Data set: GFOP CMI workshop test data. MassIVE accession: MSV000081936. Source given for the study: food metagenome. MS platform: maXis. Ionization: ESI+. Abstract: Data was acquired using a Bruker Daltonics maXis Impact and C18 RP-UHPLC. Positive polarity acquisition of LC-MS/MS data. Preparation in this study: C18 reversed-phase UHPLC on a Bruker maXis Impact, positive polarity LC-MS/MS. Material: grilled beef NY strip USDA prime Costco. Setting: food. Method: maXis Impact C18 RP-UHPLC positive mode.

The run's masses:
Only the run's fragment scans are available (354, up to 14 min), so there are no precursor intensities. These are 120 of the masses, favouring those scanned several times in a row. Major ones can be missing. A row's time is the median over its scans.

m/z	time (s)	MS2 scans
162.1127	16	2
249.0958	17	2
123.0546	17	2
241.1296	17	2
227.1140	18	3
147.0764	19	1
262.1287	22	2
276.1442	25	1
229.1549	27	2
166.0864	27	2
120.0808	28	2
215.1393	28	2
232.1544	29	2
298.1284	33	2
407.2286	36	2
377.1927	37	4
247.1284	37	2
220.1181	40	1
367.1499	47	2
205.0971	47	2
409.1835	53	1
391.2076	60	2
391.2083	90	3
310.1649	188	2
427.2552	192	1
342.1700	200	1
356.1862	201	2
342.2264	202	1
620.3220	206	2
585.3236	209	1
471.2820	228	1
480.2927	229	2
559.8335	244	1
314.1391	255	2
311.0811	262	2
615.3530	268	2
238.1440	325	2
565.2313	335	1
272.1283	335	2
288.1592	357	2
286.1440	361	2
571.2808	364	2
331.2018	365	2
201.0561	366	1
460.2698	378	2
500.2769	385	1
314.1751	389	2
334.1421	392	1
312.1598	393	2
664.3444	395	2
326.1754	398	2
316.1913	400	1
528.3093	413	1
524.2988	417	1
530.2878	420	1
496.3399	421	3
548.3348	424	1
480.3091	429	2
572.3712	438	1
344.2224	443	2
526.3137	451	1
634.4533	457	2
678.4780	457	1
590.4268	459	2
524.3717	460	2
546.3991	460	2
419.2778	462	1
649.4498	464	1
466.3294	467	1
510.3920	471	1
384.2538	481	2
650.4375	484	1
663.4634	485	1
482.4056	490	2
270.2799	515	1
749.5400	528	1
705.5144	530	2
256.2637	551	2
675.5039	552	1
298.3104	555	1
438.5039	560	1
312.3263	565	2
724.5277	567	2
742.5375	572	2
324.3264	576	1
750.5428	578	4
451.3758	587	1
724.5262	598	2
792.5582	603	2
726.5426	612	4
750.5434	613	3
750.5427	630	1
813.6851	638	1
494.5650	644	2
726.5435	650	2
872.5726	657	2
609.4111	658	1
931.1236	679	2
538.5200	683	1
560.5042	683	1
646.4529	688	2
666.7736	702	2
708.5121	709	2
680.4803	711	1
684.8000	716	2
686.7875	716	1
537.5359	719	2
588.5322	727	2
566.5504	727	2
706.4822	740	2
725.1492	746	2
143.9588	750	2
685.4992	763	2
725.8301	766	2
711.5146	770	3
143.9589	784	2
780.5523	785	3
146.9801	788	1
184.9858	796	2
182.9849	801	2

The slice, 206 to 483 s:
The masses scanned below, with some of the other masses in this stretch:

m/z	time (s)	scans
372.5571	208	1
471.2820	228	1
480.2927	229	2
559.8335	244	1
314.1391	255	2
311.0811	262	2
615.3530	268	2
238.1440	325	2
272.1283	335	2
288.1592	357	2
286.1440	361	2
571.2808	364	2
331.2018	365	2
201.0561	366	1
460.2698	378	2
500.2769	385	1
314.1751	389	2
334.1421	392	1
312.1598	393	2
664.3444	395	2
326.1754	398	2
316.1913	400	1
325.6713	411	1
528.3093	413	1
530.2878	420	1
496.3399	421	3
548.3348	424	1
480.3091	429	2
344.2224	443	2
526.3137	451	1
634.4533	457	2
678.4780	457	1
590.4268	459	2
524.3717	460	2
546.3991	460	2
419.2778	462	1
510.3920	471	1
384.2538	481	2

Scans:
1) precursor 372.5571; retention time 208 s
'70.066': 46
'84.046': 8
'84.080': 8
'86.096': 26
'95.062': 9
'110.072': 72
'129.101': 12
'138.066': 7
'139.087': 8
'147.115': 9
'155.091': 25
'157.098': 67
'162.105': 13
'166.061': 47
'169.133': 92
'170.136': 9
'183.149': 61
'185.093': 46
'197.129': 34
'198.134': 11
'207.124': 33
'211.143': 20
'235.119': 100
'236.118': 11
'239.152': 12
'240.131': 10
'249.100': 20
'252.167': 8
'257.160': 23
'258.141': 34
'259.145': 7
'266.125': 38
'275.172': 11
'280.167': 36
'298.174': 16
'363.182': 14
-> Fragments with one fitting formula: 169.133 C9H17N2O+, 138.066 C6H8N3O+, 110.072 C5H8N3+, 86.096 C5H12N+. Commonly read as 110.072 (histidine immonium), 86.096 (leucine or isoleucine immonium), though other structures fit.

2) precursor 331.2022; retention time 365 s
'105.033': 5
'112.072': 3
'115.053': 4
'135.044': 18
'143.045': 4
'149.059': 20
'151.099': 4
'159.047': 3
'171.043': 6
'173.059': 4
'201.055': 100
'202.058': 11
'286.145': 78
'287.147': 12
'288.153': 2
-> Ion C19H27N2O3+, likely [M+H]+ of C19H26N2O3; structure open. Confidence 0.99. Class: Benzodioxoles.
Peaks:
286.145 = C17H20NO3+ loss of C2H7N
201.055 = C12H9O3+
149.059 = C9H9O2+
135.044 = C8H7O2+
105.033 = C7H5O+

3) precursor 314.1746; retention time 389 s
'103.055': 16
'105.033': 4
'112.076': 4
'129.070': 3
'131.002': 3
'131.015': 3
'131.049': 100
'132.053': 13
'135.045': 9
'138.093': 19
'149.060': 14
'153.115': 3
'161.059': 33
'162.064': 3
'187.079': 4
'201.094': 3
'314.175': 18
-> Composition C19H24NO3+; not identified further. Confidence 1.00. Class: Benzodioxoles.
Peaks:
314.175 = C19H24NO3+ (precursor)
161.059 = C10H9O2+
149.060 = C9H9O2+
135.045 = C8H7O2+
131.049 = C9H7O+
105.033 = C7H5O+
103.055 = C8H7+

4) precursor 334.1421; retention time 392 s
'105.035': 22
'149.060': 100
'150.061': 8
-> [M+Na]+ of C19H21NO3; best candidate, uncertain: Piperettine, O=C(C=CC=CC=Cc1ccc2c(c1)OCO2)N1CCCCC1. Confidence 0.65. Class: Benzodioxoles. Another ion of the same compound would help confirm this.
Peaks:
149.060 = C9H9O2+

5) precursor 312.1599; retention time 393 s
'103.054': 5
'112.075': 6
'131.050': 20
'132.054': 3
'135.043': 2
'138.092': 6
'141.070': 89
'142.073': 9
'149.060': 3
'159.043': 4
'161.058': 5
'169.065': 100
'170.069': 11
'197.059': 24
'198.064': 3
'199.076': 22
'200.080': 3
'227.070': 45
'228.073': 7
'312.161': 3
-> Elutes with scan 4, and together they fit one molecule, C19H21NO3, as [M+Na]+ there and [M+H]+ here. The ion is then C19H22NO3+.
Peaks:
312.161 = C19H22NO3+ (precursor)
227.070 = C14H11O3+ loss of C5H11N
199.076 = C13H11O2+
197.059 = C13H9O2+
169.065 = C12H9O+
141.070 = C11H9+
138.092 = C8H12NO+
131.050 = C9H7O+
112.075 = C6H10NO+
103.054 = C8H7+

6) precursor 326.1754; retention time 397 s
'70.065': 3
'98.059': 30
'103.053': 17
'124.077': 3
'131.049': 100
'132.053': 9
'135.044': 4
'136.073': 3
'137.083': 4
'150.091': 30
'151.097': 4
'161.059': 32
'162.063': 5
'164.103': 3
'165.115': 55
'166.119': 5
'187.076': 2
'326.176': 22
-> Composition C20H24NO3+; not identified further. Confidence 1.00. Class: Benzodioxoles.
Peaks:
326.176 = C20H24NO3+ (precursor)
165.115 = C10H15NO+•
161.059 = C10H9O2+
150.091 = C9H12NO+
135.044 = C8H7O2+
131.049 = C9H7O+
98.059 = C5H8NO+

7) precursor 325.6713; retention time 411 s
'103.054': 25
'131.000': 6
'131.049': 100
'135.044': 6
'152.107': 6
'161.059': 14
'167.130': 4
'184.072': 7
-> Fragments with one fitting formula: 103.054 C8H7+.

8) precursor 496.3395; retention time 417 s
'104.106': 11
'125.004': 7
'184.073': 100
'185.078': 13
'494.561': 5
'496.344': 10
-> [M+H]+ of LPC 16:0, C24H50NO7P (rule-based lipid annotation).
Peaks:
496.344 = C24H51NO7P+ (precursor)
184.073 = C5H15NO4P+
104.106 = C5H14NO+

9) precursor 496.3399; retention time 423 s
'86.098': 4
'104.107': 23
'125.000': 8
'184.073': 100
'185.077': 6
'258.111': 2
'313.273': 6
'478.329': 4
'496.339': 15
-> Lipid: LPC 16:0 (C24H50NO7P, [M+H]+).
Peaks:
496.339 = C24H51NO7P+ (precursor)
478.329 = C24H49NO6P+ loss of H2O
313.273 = C19H37O3+
184.073 = C5H15NO4P+
125.000 = C2H6O4P+
104.107 = C5H14NO+

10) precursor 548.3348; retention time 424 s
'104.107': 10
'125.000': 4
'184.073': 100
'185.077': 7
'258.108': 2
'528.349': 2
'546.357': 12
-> Ion formula probably C27H51NO8P+.
Peaks:
184.073 = C5H15NO4P+
104.107 = C5H14NO+

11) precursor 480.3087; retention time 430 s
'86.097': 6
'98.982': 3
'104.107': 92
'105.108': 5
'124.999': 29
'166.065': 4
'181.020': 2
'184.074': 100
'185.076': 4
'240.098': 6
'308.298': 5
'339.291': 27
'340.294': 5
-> Composition C23H47NO7P+; not identified further. Confidence 1.00. Class: Glycerophospholipids.
Peaks:
339.291 = C21H39O3+
184.074 = C5H15NO4P+
124.999 = C2H6O4P+
104.107 = C5H14NO+
86.097 = C5H12N+

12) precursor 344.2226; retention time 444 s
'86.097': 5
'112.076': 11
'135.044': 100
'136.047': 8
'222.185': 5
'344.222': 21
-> C21H29NO3, seen as [M+H]+. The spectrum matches Piperolein B, O=C(CCCCCCC=Cc1ccc2c(c1)OCO2)N1CCCCC1 (MSI level 2). A positional isomer or stereoisomer could give the same spectrum. Belongs to Organoheterocyclic compounds / Benzodioxoles.
Peaks:
344.222 = C21H30NO3+ (precursor)
222.185 = C14H24NO+
135.044 = C8H7O2+
112.076 = C6H10NO+
86.097 = C5H12N+

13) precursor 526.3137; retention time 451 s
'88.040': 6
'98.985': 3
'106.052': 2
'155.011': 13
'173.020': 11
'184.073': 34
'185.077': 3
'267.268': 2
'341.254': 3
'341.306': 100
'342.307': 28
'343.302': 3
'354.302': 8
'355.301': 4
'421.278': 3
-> A weak lead: LPS 18:0, C24H48NO9P, [M+H]+. Confidence 0.57.
Peaks:
354.302 = C21H40NO3+
341.306 = C21H41O3+
184.073 = C5H15NO4P+
155.011 = C3H8O5P+
88.040 = C3H6NO2+

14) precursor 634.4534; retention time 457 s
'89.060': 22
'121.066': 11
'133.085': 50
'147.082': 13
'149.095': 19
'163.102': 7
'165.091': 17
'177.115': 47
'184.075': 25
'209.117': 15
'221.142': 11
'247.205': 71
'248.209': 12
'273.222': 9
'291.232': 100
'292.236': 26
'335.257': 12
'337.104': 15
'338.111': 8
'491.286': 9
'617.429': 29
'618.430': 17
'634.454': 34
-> Composition C33H64NO10+; not identified further. Confidence 1.00. Class: Phenol ethers.
Peaks:
634.454 = C33H64NO10+ (precursor)
491.286 = C24H43O10+
291.232 = C19H31O2+
273.222 = C19H29O+
247.205 = C17H27O+
209.117 = C12H17O3+
184.075 = C12H10NO+
177.115 = C11H15NO+•
165.091 = C10H13O2+
89.060 = C4H9O2+

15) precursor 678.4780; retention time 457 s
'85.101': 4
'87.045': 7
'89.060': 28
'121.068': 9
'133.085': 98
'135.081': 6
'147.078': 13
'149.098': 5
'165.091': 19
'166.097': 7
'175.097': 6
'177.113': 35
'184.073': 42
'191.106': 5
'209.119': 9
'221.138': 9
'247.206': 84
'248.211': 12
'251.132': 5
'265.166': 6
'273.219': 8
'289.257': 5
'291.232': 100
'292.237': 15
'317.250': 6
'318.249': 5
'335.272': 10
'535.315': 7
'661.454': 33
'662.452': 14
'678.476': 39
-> Fragments with one fitting formula: 135.081 C9H11O+, 89.060 C4H9O2+. Commonly read as 89.060 (polyethylene glycol unit), though other structures fit.

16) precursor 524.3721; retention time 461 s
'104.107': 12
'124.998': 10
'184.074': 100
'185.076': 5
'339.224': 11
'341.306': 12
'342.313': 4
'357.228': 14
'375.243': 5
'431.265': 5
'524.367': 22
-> lysophosphatidylcholine; LPC 18:0; C26H54NO7P; [M+H]+.
Peaks:
524.367 = C26H55NO7P+ (precursor)
341.306 = C21H41O3+
184.074 = C5H15NO4P+
104.107 = C5H14NO+

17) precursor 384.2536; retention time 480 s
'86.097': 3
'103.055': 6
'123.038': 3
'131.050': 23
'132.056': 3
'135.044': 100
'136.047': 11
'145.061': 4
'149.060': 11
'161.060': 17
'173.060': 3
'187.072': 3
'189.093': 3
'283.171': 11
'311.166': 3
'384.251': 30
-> Level 2: guineensine | C24H33NO3 | [M+H]+ | CC(C)CNC(=O)C=CC=CCCCCCCC=Cc1ccc2c(c1)OCO2 Chain isomers are possible. Class: Organoheterocyclic compounds > Benzodioxoles.
Peaks:
384.251 = C24H34NO3+ (precursor)
173.060 = C11H9O2+
161.060 = C10H9O2+
149.060 = C9H9O2+
135.044 = C8H7O2+
131.050 = C9H7O+
103.055 = C8H7+
86.097 = C5H12N+

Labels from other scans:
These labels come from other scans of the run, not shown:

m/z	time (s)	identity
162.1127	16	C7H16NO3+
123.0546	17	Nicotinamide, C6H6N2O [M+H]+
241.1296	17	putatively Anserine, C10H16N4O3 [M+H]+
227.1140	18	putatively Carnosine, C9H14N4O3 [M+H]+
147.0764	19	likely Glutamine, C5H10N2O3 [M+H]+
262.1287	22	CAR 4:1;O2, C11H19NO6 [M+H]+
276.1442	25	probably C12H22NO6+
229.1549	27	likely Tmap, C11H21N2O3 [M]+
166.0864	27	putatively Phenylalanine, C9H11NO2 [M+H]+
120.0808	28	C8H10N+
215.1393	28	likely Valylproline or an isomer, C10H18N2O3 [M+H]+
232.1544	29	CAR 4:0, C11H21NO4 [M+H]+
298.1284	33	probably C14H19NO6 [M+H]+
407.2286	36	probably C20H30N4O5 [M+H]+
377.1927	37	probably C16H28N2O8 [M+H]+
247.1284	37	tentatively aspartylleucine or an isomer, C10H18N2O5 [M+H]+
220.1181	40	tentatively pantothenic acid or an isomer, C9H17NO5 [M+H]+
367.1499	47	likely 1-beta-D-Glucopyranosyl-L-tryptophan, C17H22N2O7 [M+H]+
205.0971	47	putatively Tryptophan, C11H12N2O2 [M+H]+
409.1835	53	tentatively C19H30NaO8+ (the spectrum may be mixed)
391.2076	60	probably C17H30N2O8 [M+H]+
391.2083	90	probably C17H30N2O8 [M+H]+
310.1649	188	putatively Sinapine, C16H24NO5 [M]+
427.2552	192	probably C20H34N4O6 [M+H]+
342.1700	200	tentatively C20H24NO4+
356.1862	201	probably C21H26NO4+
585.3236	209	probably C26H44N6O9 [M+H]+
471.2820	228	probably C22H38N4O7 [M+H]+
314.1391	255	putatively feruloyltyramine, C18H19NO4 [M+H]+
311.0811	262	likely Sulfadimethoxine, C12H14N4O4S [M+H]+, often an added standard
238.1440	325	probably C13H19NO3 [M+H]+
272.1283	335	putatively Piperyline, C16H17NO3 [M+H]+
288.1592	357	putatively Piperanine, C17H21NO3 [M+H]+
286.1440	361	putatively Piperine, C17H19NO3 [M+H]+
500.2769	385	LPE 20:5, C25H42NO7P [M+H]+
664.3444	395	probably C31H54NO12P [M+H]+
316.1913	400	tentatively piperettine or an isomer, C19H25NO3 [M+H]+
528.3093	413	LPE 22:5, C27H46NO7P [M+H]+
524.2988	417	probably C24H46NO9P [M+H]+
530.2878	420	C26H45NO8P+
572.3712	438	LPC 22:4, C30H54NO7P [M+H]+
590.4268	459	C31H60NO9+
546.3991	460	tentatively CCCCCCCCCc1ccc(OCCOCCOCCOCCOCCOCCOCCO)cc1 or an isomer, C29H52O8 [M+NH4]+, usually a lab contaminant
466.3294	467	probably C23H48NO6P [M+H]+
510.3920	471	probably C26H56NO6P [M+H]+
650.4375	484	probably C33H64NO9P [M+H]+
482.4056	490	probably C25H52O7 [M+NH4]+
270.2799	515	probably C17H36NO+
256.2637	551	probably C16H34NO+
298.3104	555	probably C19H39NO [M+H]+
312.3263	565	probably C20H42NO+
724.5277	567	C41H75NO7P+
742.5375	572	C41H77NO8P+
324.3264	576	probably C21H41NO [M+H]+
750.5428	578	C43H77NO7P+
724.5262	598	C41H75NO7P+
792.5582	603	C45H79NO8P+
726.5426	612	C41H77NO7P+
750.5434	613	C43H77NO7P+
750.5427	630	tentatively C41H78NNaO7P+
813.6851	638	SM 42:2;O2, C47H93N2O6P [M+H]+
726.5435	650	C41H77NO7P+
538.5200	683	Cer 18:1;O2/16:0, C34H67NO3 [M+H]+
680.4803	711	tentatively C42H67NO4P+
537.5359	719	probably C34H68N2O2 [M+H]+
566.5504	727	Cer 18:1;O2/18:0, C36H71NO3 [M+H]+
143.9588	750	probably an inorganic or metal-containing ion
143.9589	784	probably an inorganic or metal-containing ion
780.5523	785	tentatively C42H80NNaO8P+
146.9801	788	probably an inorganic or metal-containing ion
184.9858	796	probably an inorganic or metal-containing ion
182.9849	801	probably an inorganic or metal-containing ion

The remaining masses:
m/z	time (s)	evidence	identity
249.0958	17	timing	probably [M+Na]+ of the molecule that gives 227.1140 (putatively Carnosine)
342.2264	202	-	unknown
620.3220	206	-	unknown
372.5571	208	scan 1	unknown
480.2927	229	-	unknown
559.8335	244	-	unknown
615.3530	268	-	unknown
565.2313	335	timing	probably [2M+Na]+ of the molecule that gives 272.1283 (putatively Piperyline)
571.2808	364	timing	probably [2M+H]+ of the molecule that gives 286.1440 (putatively Piperine)
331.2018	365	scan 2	probably C19H26N2O3 [M+H]+
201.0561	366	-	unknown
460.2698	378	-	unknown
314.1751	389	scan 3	C19H24NO3+
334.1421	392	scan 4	tentatively Piperettine, C19H21NO3 [M+Na]+
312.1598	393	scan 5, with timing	probably [M+H]+ of the molecule that gives 334.1421 (tentatively Piperettine)
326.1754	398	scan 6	C20H24NO3+
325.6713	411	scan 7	unknown
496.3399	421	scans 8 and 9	LPC 16:0, C24H50NO7P [M+H]+
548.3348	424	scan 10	tentatively C27H51NO8P+
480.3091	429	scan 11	C23H47NO7P+
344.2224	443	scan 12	putatively Piperolein B, C21H29NO3 [M+H]+
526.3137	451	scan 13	tentatively LPS 18:0, C24H48NO9P [M+H]+
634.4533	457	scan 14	C33H64NO10+
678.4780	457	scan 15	unknown
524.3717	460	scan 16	LPC 18:0, C26H54NO7P [M+H]+
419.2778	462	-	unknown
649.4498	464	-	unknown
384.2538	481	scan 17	putatively guineensine or an isomer, C24H33NO3 [M+H]+
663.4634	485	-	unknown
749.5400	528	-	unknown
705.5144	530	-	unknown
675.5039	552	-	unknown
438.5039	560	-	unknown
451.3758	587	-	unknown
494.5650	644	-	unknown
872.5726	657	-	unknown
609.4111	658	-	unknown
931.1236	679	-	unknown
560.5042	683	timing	probably [M+Na]+ of the molecule that gives 538.5200 (Cer 18:1;O2/16:0)
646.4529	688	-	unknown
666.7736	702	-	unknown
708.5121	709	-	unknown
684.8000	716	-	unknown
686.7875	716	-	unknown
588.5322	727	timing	probably [M+Na]+ of the molecule that gives 566.5504 (Cer 18:1;O2/18:0)
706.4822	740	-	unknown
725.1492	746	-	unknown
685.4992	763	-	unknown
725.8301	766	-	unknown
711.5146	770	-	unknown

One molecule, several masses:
- At 18 s, 2 masses probably come from one molecule, putatively Carnosine (C9H14N4O3): 227.1140 [M+H]+ and 249.0958 [M+Na]+.
- At 335 s, 2 masses probably come from one molecule, putatively Piperyline (C16H17NO3): 272.1283 [M+H]+ and 565.2313 [2M+Na]+.
- At 361 s, 2 masses probably come from one molecule, putatively Piperine (C17H19NO3): 286.1440 [M+H]+ and 571.2808 [2M+H]+.
- At 392 s, 2 masses probably come from one molecule, tentatively Piperettine (C19H21NO3): 334.1421 [M+Na]+ and 312.1598 [M+H]+.
- At 683 s, 2 masses probably come from one molecule, Cer 18:1;O2/16:0 (C34H67NO3): 538.5200 [M+H]+ and 560.5042 [M+Na]+.
- At 727 s, 2 masses probably come from one molecule, Cer 18:1;O2/18:0 (C36H71NO3): 566.5504 [M+H]+ and 588.5322 [M+Na]+.